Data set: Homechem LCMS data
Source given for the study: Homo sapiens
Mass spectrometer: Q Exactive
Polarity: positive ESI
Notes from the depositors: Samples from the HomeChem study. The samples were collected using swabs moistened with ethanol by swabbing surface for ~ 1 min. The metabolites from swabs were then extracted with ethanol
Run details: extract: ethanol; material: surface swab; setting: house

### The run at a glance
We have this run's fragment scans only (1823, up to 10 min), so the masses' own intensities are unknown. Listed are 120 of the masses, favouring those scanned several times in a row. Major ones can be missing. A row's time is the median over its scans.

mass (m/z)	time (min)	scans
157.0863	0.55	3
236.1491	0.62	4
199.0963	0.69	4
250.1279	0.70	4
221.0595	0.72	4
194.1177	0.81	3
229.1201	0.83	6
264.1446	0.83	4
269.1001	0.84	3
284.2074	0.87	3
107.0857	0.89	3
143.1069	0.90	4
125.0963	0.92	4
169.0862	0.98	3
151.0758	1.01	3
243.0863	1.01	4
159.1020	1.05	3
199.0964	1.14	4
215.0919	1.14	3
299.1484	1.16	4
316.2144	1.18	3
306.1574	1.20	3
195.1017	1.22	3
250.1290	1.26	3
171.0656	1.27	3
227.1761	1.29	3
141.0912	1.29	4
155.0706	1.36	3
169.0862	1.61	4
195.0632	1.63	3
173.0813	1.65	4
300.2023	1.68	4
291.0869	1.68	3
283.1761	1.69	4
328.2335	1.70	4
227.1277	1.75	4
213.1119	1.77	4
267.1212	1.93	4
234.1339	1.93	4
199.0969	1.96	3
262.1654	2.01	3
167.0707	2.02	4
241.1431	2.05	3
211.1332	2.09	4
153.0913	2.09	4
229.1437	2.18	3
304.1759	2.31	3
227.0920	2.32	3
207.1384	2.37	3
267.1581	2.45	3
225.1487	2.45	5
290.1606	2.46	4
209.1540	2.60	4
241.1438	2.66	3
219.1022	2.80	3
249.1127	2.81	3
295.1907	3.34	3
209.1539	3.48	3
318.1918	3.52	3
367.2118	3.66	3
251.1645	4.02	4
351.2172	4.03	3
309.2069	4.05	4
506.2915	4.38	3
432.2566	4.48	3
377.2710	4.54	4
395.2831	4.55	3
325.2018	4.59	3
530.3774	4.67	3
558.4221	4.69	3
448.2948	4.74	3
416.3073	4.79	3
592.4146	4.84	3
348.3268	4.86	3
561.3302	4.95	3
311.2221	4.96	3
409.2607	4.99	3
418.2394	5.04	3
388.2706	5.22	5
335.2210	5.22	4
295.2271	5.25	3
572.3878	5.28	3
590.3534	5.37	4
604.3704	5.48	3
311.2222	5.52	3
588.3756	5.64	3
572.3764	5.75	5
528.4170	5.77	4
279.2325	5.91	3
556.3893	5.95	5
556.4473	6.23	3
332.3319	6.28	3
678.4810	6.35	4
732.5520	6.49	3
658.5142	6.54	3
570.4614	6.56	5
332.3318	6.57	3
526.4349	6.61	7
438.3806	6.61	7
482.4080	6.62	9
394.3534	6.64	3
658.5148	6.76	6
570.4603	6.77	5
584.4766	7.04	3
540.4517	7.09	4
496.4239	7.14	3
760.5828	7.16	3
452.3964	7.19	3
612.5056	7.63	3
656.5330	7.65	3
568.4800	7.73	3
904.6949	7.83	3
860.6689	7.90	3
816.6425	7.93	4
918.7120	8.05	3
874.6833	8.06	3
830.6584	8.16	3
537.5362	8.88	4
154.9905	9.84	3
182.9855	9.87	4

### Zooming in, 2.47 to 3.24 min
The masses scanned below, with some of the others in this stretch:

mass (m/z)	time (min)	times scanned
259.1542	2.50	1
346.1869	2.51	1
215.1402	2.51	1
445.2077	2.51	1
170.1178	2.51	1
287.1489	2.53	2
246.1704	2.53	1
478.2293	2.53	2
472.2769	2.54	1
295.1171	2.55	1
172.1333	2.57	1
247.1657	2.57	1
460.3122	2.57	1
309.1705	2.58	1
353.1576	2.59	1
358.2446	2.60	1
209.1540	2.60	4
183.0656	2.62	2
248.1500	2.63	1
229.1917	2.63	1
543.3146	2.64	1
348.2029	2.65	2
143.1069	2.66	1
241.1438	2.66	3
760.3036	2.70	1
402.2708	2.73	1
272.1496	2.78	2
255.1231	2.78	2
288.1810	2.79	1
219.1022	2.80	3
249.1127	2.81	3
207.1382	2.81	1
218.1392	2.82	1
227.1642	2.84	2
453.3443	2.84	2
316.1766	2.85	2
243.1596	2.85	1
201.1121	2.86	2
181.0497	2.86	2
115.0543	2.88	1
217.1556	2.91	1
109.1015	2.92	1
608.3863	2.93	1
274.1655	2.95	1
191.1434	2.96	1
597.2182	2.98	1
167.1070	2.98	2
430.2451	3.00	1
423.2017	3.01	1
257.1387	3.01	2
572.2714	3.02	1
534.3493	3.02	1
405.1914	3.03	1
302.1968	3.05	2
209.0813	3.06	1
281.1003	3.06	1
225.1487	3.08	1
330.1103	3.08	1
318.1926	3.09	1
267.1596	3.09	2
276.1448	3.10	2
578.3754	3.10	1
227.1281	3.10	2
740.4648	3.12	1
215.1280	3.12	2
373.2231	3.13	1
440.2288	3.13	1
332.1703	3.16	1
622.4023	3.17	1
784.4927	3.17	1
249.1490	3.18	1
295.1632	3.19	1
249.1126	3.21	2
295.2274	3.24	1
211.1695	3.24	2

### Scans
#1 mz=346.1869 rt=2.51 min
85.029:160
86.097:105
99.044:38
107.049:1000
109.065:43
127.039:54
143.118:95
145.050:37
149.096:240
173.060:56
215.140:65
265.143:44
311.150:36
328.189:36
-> The ion is C16H28NO7+. (p = 1.00).
Assigned peaks:
85.029 C4H5O2+
107.049 C7H7O+
109.065 C7H9O+
127.039 C6H7O3+
149.096 C10H13O+
173.060 C11H9O2+
265.143 C15H21O4+

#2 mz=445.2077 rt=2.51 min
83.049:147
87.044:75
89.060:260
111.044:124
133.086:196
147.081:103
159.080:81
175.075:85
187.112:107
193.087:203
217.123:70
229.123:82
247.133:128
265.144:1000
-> [M+H]+ of C21H32O10; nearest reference C(=CC1(O)C2(C)COC1(C)CC(OC1OC(CO)C(O)C(O)C1O)C2)C(C)=CC(=O)O, or a close isomer. Class: Lipids and lipid-like molecules > Prenol lipids.
Assigned peaks:
111.044 C6H7O2+
147.081 C10H11O+
159.080 C11H11O+
175.075 C11H11O2+
187.112 C13H15O+
193.087 C11H13O3+
217.123 C14H17O2+
229.123 C15H17O2+
247.133 C15H19O3+
265.144 C15H21O4+

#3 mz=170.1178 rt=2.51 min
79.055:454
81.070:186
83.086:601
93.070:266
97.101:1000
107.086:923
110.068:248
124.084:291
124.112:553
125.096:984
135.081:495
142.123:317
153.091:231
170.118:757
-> The ion is C9H16NO2+. (p = 1.00).
Ranked candidates for C9H17NO3 [M+H-H2O]+:
9-amino-9-oxononanoic acid, NC(=O)CCCCCCCC(=O)O (10%)
other (90%)
Assigned peaks:
79.055 C6H7+
81.070 C6H9+
83.086 C6H11+
93.070 C7H9+
97.101 C7H13+
107.086 C8H11+
124.112 C8H14N+
125.096 C8H13O+
135.081 C9H11O+
142.123 C8H16NO+
153.091 C9H13O2+
170.118 C9H16NO2+ precursor

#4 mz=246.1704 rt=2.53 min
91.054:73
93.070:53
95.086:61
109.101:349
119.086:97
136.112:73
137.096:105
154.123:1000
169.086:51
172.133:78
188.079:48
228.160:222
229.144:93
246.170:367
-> The ion is C12H24NO4+. (p = 1.00).
Assigned peaks:
91.054 C7H7+
93.070 C7H9+
95.086 C7H11+
109.101 C8H13+
119.086 C9H11+
136.112 C9H14N+
137.096 C9H13O+
154.123 C9H16NO+
169.086 C9H13O3+
172.133 C9H18NO2+
228.160 C12H22NO3+
229.144 C12H21O4+
246.170 C12H24NO4+ precursor

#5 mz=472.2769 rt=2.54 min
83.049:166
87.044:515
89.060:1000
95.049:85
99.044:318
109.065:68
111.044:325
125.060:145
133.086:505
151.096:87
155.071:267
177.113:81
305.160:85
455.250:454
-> C20H42NO11+; most likely C20H38O11 as [M+NH4]+. No structure assigned. (p = 0.94).
Ranked candidates for C20H38O11 [M+NH4]+:
OCCOCCOCCOCCOC1COC2C(OCCOCCOCCO)COC12 (in silico) (12%)
OCCOCCOCCOCCOC=COC=COCCOCCOCCOCCO (in silico) (3%)
other (85%)
Assigned peaks:
83.049 C5H7O+
87.044 C4H7O2+
89.060 C4H9O2+
95.049 C6H7O+
99.044 C5H7O2+
109.065 C7H9O+
111.044 C6H7O2+
125.060 C7H9O2+
133.086 C6H13O3+
151.096 C6H15O4+
155.071 C8H11O3+
177.113 C8H17O4+
455.250 C20H39O11+

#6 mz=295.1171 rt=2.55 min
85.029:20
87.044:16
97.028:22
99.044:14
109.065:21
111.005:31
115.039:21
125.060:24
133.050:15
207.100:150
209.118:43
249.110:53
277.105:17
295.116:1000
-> Tentative composition C13H20NaO6+. This ion alone may not settle the call. (p = 0.89).
Assigned peaks:
85.029 C4H5O2+
87.044 C4H7O2+
97.028 C5H5O2+
99.044 C5H7O2+
109.065 C7H9O+
111.005 C3H4NaO3+
115.039 C5H7O3+
125.060 C7H9O2+
133.050 C5H9O4+
207.100 C10H16NaO3+
209.118 C12H17O3+
249.110 C12H18NaO4+
277.105 C13H18NaO5+
295.116 C13H20NaO6+ precursor

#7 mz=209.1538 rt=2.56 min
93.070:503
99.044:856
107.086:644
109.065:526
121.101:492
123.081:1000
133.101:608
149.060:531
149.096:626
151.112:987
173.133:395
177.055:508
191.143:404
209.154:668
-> The ion is C13H21O2+. (p = 1.00).
Assigned peaks:
93.070 C7H9+
99.044 C5H7O2+
107.086 C8H11+
109.065 C7H9O+
121.101 C9H13+
133.101 C10H13+
149.096 C10H13O+
151.112 C10H15O+
173.133 C13H17+
191.143 C13H19O+
209.154 C13H21O2+ precursor

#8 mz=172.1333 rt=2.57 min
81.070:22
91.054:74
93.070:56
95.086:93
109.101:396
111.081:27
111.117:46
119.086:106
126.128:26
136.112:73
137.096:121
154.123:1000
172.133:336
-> gabapentin, C9H17NO2, [M+H]+, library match (level 2). SMILES NCC1(CC(=O)O)CCCCC1. (Organic acids and derivatives / Carboxylic acids and derivatives).
Assigned peaks:
81.070 C6H9+
91.054 C7H7+
93.070 C7H9+
95.086 C7H11+
109.101 C8H13+
119.086 C9H11+
126.128 C8H16N+
136.112 C9H14N+
137.096 C9H13O+
154.123 C9H16NO+
172.133 C9H18NO2+ precursor

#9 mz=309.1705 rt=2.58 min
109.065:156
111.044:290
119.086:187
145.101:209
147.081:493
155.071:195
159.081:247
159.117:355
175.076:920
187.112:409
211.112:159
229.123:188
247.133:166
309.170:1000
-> C17H25O5+; most likely C17H24O5 as [M+H]+. No structure assigned. (p = 0.81).
Assigned peaks:
109.065 C7H9O+
111.044 C6H7O2+
119.086 C9H11+
145.101 C11H13+
147.081 C10H11O+
155.071 C8H11O3+
159.081 C11H11O+
159.117 C12H15+
175.076 C11H11O2+
187.112 C13H15O+
211.112 C15H15O+
229.123 C15H17O2+
247.133 C15H19O3+
309.170 C17H25O5+ precursor

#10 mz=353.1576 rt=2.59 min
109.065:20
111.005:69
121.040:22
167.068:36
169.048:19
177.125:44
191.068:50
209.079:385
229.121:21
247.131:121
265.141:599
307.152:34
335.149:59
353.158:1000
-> C16H26NaO7+; most likely C16H26O7 as [M+Na]+. No structure assigned. (p = 0.81).
Assigned peaks:
111.005 C3H4NaO3+
167.068 C7H12NaO3+
177.125 C10H18NaO+
191.068 C9H12NaO3+
209.079 C9H14NaO4+
247.131 C13H20NaO3+
265.141 C13H22NaO4+
307.152 C15H24NaO5+
353.158 C16H26NaO7+ precursor

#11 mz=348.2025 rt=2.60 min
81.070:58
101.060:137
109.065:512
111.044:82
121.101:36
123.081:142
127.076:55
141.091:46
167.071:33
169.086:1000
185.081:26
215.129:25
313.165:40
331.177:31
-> Comes out with scan 10, and together they fit one molecule, C16H26O7, as [M+Na]+ there and [M+NH4]+ here. The ion is then C16H30NO7+.
Assigned peaks:
81.070 C6H9+
101.060 C5H9O2+
109.065 C7H9O+
111.044 C6H7O2+
127.076 C7H11O2+
141.091 C8H13O2+
169.086 C9H13O3+

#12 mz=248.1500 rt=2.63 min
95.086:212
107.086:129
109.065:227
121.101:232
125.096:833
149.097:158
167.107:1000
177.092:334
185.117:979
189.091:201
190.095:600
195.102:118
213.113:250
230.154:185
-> C11H22NO5+; most likely C11H18O5 as [M+NH4]+. No structure assigned. (p = 0.91).
Assigned peaks:
95.086 C7H11+
107.086 C8H11+
109.065 C7H9O+
121.101 C9H13+
125.096 C8H13O+
149.097 C10H13O+
167.107 C10H15O2+
177.092 C11H13O2+
185.117 C10H17O3+
195.102 C11H15O3+
213.113 C11H17O4+

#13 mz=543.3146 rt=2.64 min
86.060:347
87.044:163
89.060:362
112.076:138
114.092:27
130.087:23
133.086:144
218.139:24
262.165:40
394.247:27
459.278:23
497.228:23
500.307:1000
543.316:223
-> Precursor loses HNCO to 500.307. Small ions: 133.086 C6H13O3+, 112.076 C6H10NO+, 89.060 C4H9O2+, 87.044 C4H7O2+, 86.060 C4H8NO+. Possible markers: 89.060 (polyethylene glycol unit).

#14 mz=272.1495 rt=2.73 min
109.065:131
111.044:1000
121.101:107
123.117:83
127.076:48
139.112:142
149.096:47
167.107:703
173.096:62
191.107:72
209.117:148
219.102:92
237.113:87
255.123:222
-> C13H22NO5+; most likely C13H18O5 as [M+NH4]+. No structure assigned. (p = 0.98).
Assigned peaks:
109.065 C7H9O+
111.044 C6H7O2+
121.101 C9H13+
123.117 C9H15+
127.076 C7H11O2+
139.112 C9H15O+
149.096 C10H13O+
167.107 C10H15O2+
173.096 C12H13O+
191.107 C12H15O2+
209.117 C12H17O3+
219.102 C13H15O3+
237.113 C13H17O4+
255.123 C13H19O5+

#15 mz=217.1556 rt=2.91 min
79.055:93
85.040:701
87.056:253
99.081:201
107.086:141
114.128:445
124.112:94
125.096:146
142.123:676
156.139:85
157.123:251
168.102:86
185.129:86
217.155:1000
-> C10H21N2O3+; most likely C10H20N2O3 as [M+H]+. No structure assigned. (p = 0.85).
Assigned peaks:
79.055 C6H7+
85.040 C3H5N2O+
87.056 C3H7N2O+
99.081 C6H11O+
107.086 C8H11+
114.128 C7H16N+
124.112 C8H14N+
125.096 C8H13O+
142.123 C8H16NO+
156.139 C9H18NO+
157.123 C9H17O2+
168.102 C9H14NO2+
185.129 C9H17N2O2+
217.155 C10H21N2O3+ precursor

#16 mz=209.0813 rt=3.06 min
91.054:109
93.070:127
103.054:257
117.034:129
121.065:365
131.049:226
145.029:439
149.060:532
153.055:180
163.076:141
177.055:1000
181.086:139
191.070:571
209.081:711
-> [M+H]+ of C11H12O4; best candidate, uncertain: Sinapaldehyde, COc1cc(C=CC=O)cc(OC)c1O. (p = 0.64).
Ranked candidates for C11H12O4 [M+H]+:
Sinapaldehyde, COc1cc(C=CC=O)cc(OC)c1O (64%)
6,8-dimethoxy-2H-chromen-7-ol, COc1cc2c(c(OC)c1O)OCC=C2 (5%)
C=CCC1=CC(=O)C(OC)=C(OC)C1=O (in silico) (3%)
other (28%)
Assigned peaks:
91.054 C7H7+
93.070 C7H9+
103.054 C8H7+
117.034 C8H5O+
121.065 C8H9O+
131.049 C9H7O+
145.029 C9H5O2+
149.060 C9H9O2+
153.055 C8H9O3+
163.076 C10H11O2+
177.055 C10H9O3+
181.086 C10H13O3+
191.070 C11H11O3+
209.081 C11H13O4+ precursor

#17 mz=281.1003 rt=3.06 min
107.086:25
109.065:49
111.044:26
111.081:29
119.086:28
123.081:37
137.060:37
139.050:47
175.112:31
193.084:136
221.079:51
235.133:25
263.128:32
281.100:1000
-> Tentative composition C12H18NaO6+. (p = 0.79).
Assigned peaks:
107.086 C8H11+
109.065 C7H9O+
111.044 C6H7O2+
111.081 C7H11O+
119.086 C9H11+
137.060 C8H9O2+
193.084 C9H14NaO3+
221.079 C10H14NaO4+
281.100 C12H18NaO6+ precursor

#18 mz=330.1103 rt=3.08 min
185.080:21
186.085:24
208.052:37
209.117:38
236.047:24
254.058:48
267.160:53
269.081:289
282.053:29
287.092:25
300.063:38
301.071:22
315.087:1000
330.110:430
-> Likely metal adduct ion. (p = 0.59)

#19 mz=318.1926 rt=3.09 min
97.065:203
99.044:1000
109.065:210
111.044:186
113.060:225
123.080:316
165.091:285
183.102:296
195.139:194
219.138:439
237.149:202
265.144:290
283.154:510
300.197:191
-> Ranked ion formulas (unconfirmed): C15H28NO6+ 0.42. Precursor loses H2O + NH3 to 283.154. Small ions: 113.060 C6H9O2+, 111.044 C6H7O2+, 109.065 C7H9O+, 99.044 C5H7O2+, 97.065 C6H9O+.

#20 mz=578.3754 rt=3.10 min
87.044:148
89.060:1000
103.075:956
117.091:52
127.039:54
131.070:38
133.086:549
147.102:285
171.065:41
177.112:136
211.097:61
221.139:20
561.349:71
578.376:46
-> Likely COCCOCCOCCOCCOCCOCCOCCOCCOCCOCCOCCOCCO (C25H52O13, [M+NH4]+). (p = 0.70). Likely class: Organooxygen compounds.
Ranked candidates for C25H52O13 [M+NH4]+:
COCCOCCOCCOCCOCCOCCOCCOCCOCCOCCOCCOCCO (70%)
other (30%)
Assigned peaks:
87.044 C4H7O2+
89.060 C4H9O2+
103.075 C5H11O2+ (piece *CCOCCOC)
117.091 C6H13O2+
127.039 C6H7O3+
133.086 C6H13O3+
147.102 C7H15O3+ (piece *CCOCCOCCOC)
171.065 C8H11O4+
177.112 C8H17O4+
211.097 C11H15O4+
561.349 C25H53O13+
578.376 C25H56NO13+ precursor

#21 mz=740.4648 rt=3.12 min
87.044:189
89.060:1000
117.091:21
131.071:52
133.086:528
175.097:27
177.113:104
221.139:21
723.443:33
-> Likely HO-PEG16-OH, OCCOCCOCCOCCOCCOCCOCCOCCOCCOCCOCCOCCOCCOCCOCCOCCO (C32H66O17, [M+NH4]+). (p = 0.84). Likely class: Organooxygen compounds.
Ranked candidates for C32H66O17 [M+NH4]+:
HO-PEG16-OH, OCCOCCOCCOCCOCCOCCOCCOCCOCCOCCOCCOCCOCCOCCOCCOCCO (84%)
other (16%)
Assigned peaks:
87.044 C4H7O2+
89.060 C4H9O2+ (piece *CCOCCO)
131.071 C6H11O3+
133.086 C6H13O3+ (piece *CCOCCOCCO)
177.113 C8H17O4+ (piece *CCOCCOCCOCCO)

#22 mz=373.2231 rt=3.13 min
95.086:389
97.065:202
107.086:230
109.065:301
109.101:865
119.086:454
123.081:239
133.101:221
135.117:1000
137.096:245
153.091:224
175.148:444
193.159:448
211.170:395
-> C19H33O7+; most likely C19H32O7 as [M+H]+. No structure assigned. (p = 0.93). Likely class: Fatty Acyls.
Ranked candidates for C19H32O7 [M+H]+:
CC1=CC(=O)CC(C)(C)C1CCC(C)OC1OC(CO)C(O)C(O)C1O (12%)
other (88%)
Assigned peaks:
95.086 C7H11+
97.065 C6H9O+
107.086 C8H11+
109.065 C7H9O+
109.101 C8H13+
119.086 C9H11+
133.101 C10H13+
135.117 C10H15+
137.096 C9H13O+
153.091 C9H13O2+
175.148 C13H19+
193.159 C13H21O+
211.170 C13H23O2+

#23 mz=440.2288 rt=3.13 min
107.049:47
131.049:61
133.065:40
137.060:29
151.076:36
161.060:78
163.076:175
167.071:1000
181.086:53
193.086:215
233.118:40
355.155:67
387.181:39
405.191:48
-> [M+NH4]+ of C22H30O8; best candidate, uncertain: 5,5'-Dimethoxysecoisolariciresinol, COc1cc(CC(CO)C(CO)Cc2cc(OC)c(O)c(OC)c2)cc(OC)c1O. (p = 0.54). Likely class: Dibenzylbutane lignans.
Ranked candidates for C22H30O8 [M+NH4]+:
5,5'-Dimethoxysecoisolariciresinol, COc1cc(CC(CO)C(CO)Cc2cc(OC)c(O)c(OC)c2)cc(OC)c1O (54%)
other (46%)
Assigned peaks:
107.049 C7H7O+
131.049 C9H7O+
161.060 C10H9O2+
163.076 C10H11O2+
167.071 C9H11O3+
181.086 C10H13O3+
193.086 C11H13O3+
233.118 C14H17O3+
355.155 C21H23O5+
405.191 C22H29O7+

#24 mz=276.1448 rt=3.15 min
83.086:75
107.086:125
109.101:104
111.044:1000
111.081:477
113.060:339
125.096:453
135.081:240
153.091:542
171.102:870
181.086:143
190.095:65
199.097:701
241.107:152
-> C12H22NO6+; most likely C12H18O6 as [M+NH4]+. No structure assigned. (p = 0.96).
Assigned peaks:
83.086 C6H11+
107.086 C8H11+
109.101 C8H13+
111.044 C6H7O2+
111.081 C7H11O+
113.060 C6H9O2+
125.096 C8H13O+
135.081 C9H11O+
153.091 C9H13O2+
171.102 C9H15O3+
181.086 C10H13O3+
199.097 C10H15O4+
241.107 C12H17O5+

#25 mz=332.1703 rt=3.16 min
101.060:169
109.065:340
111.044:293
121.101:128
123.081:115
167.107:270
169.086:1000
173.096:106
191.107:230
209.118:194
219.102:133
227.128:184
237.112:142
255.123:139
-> C15H26NO7+; most likely C15H22O7 as [M+NH4]+. No structure assigned. (p = 0.94).
Assigned peaks:
101.060 C5H9O2+
109.065 C7H9O+
111.044 C6H7O2+
121.101 C9H13+
167.107 C10H15O2+
169.086 C9H13O3+
173.096 C12H13O+
191.107 C12H15O2+
209.118 C12H17O3+
219.102 C13H15O3+
227.128 C12H19O4+
237.112 C13H17O4+
255.123 C13H19O5+

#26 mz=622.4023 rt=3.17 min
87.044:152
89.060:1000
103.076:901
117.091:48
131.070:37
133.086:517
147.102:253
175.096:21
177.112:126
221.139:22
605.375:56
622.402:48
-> [M+NH4]+ of C27H56O14; best candidate, uncertain: COCCOCCOCCOCCOCCOCCOCCOCCOCCOCCOCCOCCOCCO. (p = 0.65). Likely class: Organooxygen compounds.
Ranked candidates for C27H56O14 [M+NH4]+:
COCCOCCOCCOCCOCCOCCOCCOCCOCCOCCOCCOCCOCCO (65%)
other (35%)
Assigned peaks:
87.044 C4H7O2+
89.060 C4H9O2+
103.076 C5H11O2+
117.091 C6H13O2+
133.086 C6H13O3+
147.102 C7H15O3+
177.112 C8H17O4+
605.375 C27H57O14+
622.402 C27H60NO14+ precursor

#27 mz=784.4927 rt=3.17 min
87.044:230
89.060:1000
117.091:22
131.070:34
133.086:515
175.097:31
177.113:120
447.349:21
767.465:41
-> Likely HO-PEG17-OH, OCCOCCOCCOCCOCCOCCOCCOCCOCCOCCOCCOCCOCCOCCOCCOCCOCCO (C34H70O18, [M+NH4]+). (p = 0.87). Likely class: Organooxygen compounds.
Ranked candidates for C34H70O18 [M+NH4]+:
HO-PEG17-OH, OCCOCCOCCOCCOCCOCCOCCOCCOCCOCCOCCOCCOCCOCCOCCOCCOCCO (87%)
other (13%)
Assigned peaks:
87.044 C4H7O2+
89.060 C4H9O2+ (piece *CCOCCO)
133.086 C6H13O3+ (piece *CCOCCOCCO)
177.113 C8H17O4+ (piece *CCOCCOCCOCCO)
767.465 C34H71O18+

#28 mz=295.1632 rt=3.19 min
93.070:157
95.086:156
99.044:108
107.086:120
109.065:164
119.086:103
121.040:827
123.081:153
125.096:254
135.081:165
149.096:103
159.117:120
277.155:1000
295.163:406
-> Small ions: 125.096 C8H13O+, 109.065 C7H9O+, 107.086 C8H11+, 99.044 C5H7O2+, 95.086 C7H11+, 93.070 C7H9+.

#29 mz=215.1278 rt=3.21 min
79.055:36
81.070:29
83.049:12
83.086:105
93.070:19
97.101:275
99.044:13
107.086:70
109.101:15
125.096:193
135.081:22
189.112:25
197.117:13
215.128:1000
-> [M+H]+ of C11H18O4; best candidate, uncertain: Ethylene azelate, O=C1CCCCCCCC(=O)OCCO1. (p = 0.52).
Ranked candidates:
Ethylene azelate, O=C1CCCCCCCC(=O)OCCO1 as [M+H]+ (52%)
9-(2-hydroxyethoxy)-9-oxononanoic acid, O=C(O)CCCCCCCC(=O)OCCO as [M+H-H2O]+ (in silico) (5%)
other (43%)
Assigned peaks:
79.055 C6H7+
81.070 C6H9+
83.049 C5H7O+
83.086 C6H11+
93.070 C7H9+
97.101 C7H13+
99.044 C5H7O2+
107.086 C8H11+
109.101 C8H13+
125.096 C8H13O+
135.081 C9H11O+
189.112 C9H17O4+
197.117 C11H17O3+
215.128 C11H19O4+ precursor

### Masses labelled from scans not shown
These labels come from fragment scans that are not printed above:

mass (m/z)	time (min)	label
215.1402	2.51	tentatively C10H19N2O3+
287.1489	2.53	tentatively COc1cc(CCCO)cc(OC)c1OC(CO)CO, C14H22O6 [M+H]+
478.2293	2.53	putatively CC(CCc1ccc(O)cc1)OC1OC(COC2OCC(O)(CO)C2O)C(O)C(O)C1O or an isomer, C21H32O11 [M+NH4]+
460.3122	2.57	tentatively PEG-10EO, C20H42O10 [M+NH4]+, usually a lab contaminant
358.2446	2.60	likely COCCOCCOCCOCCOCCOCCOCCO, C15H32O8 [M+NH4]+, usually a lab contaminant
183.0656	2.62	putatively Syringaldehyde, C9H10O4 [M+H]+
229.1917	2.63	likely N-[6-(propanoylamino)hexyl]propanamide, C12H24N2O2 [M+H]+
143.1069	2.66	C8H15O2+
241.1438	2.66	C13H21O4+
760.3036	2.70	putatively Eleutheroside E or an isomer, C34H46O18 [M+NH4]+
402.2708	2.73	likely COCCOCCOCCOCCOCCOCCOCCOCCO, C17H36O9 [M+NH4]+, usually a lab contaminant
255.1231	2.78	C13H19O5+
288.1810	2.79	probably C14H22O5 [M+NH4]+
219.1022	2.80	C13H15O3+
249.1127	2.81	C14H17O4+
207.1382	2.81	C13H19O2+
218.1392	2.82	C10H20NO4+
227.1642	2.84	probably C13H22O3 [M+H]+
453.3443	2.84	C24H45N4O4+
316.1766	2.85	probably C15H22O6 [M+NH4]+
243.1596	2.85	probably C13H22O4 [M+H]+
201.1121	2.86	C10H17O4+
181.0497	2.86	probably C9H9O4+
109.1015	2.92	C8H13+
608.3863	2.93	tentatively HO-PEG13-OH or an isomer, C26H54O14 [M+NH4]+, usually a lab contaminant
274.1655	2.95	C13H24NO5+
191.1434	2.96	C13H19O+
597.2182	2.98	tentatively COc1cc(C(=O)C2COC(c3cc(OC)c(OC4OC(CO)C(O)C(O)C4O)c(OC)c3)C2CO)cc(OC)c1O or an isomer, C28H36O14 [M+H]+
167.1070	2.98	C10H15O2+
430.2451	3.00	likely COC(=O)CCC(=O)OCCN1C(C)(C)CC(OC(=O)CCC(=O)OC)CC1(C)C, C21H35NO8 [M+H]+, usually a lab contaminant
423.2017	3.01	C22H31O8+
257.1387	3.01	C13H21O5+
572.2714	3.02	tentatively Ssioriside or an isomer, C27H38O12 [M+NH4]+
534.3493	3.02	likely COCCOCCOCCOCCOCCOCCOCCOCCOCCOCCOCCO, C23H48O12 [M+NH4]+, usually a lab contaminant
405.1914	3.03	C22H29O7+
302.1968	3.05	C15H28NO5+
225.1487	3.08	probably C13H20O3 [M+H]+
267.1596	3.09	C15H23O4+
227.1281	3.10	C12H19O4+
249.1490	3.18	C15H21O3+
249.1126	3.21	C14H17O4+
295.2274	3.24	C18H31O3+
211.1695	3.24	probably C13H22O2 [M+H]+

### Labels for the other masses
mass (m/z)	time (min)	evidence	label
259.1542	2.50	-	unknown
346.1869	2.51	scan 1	C16H28NO7+
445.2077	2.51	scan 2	tentatively CC(C=CC1(O)C2(C)COC1(C)CC(OC1OC(CO)C(O)C(O)C1O)C2)=CC(=O)O or an isomer, C21H32O10 [M+H]+
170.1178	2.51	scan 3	C9H16NO2+
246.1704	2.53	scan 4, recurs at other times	C12H24NO4+ (perhaps background, or a peak's tail)
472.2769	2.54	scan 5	probably C20H38O11 [M+NH4]+, in a PEG-type series, so probably a contaminant
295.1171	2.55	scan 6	tentatively C13H20NaO6+
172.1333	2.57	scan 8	putatively gabapentin, C9H17NO2 [M+H]+
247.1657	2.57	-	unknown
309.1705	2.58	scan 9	probably C17H24O5 [M+H]+
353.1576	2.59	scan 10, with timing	probably [M+Na]+ of the molecule that gives 348.2029 (C16H26O7)
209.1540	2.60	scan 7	C13H21O2+
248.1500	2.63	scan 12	probably C11H18O5 [M+NH4]+
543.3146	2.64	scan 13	unknown
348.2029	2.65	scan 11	probably C16H26O7 [M+NH4]+
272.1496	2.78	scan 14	probably C13H18O5 [M+NH4]+
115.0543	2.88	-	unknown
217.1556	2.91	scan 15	probably C10H20N2O3 [M+H]+
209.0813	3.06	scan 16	tentatively Sinapaldehyde, C11H12O4 [M+H]+
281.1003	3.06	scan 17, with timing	probably [M+Na]+ of the molecule that gives 276.1448 (C12H18O6)
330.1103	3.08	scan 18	probably a metal adduct ion
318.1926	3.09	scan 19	unknown
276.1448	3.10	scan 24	probably C12H18O6 [M+NH4]+
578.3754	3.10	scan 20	likely COCCOCCOCCOCCOCCOCCOCCOCCOCCOCCOCCOCCO, C25H52O13 [M+NH4]+, usually a lab contaminant
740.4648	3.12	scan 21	likely HO-PEG16-OH, C32H66O17 [M+NH4]+, usually a lab contaminant
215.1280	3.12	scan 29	tentatively Ethylene azelate, C11H18O4 [M+H]+, usually a lab contaminant
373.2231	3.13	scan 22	probably C19H32O7 [M+H]+
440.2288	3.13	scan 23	tentatively 5,5'-Dimethoxysecoisolariciresinol, C22H30O8 [M+NH4]+
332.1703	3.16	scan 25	probably C15H22O7 [M+NH4]+
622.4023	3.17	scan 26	tentatively COCCOCCOCCOCCOCCOCCOCCOCCOCCOCCOCCOCCOCCO, C27H56O14 [M+NH4]+, usually a lab contaminant
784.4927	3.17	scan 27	likely HO-PEG17-OH, C34H70O18 [M+NH4]+, usually a lab contaminant
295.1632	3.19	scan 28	unknown

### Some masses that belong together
- At 2.65 min, 2 masses probably come from one molecule, C16H26O7: 348.2029 [M+NH4]+ and 353.1576 [M+Na]+.
- At 3.10 min, 2 masses probably come from one molecule, C12H18O6: 276.1448 [M+NH4]+ and 281.1003 [M+Na]+.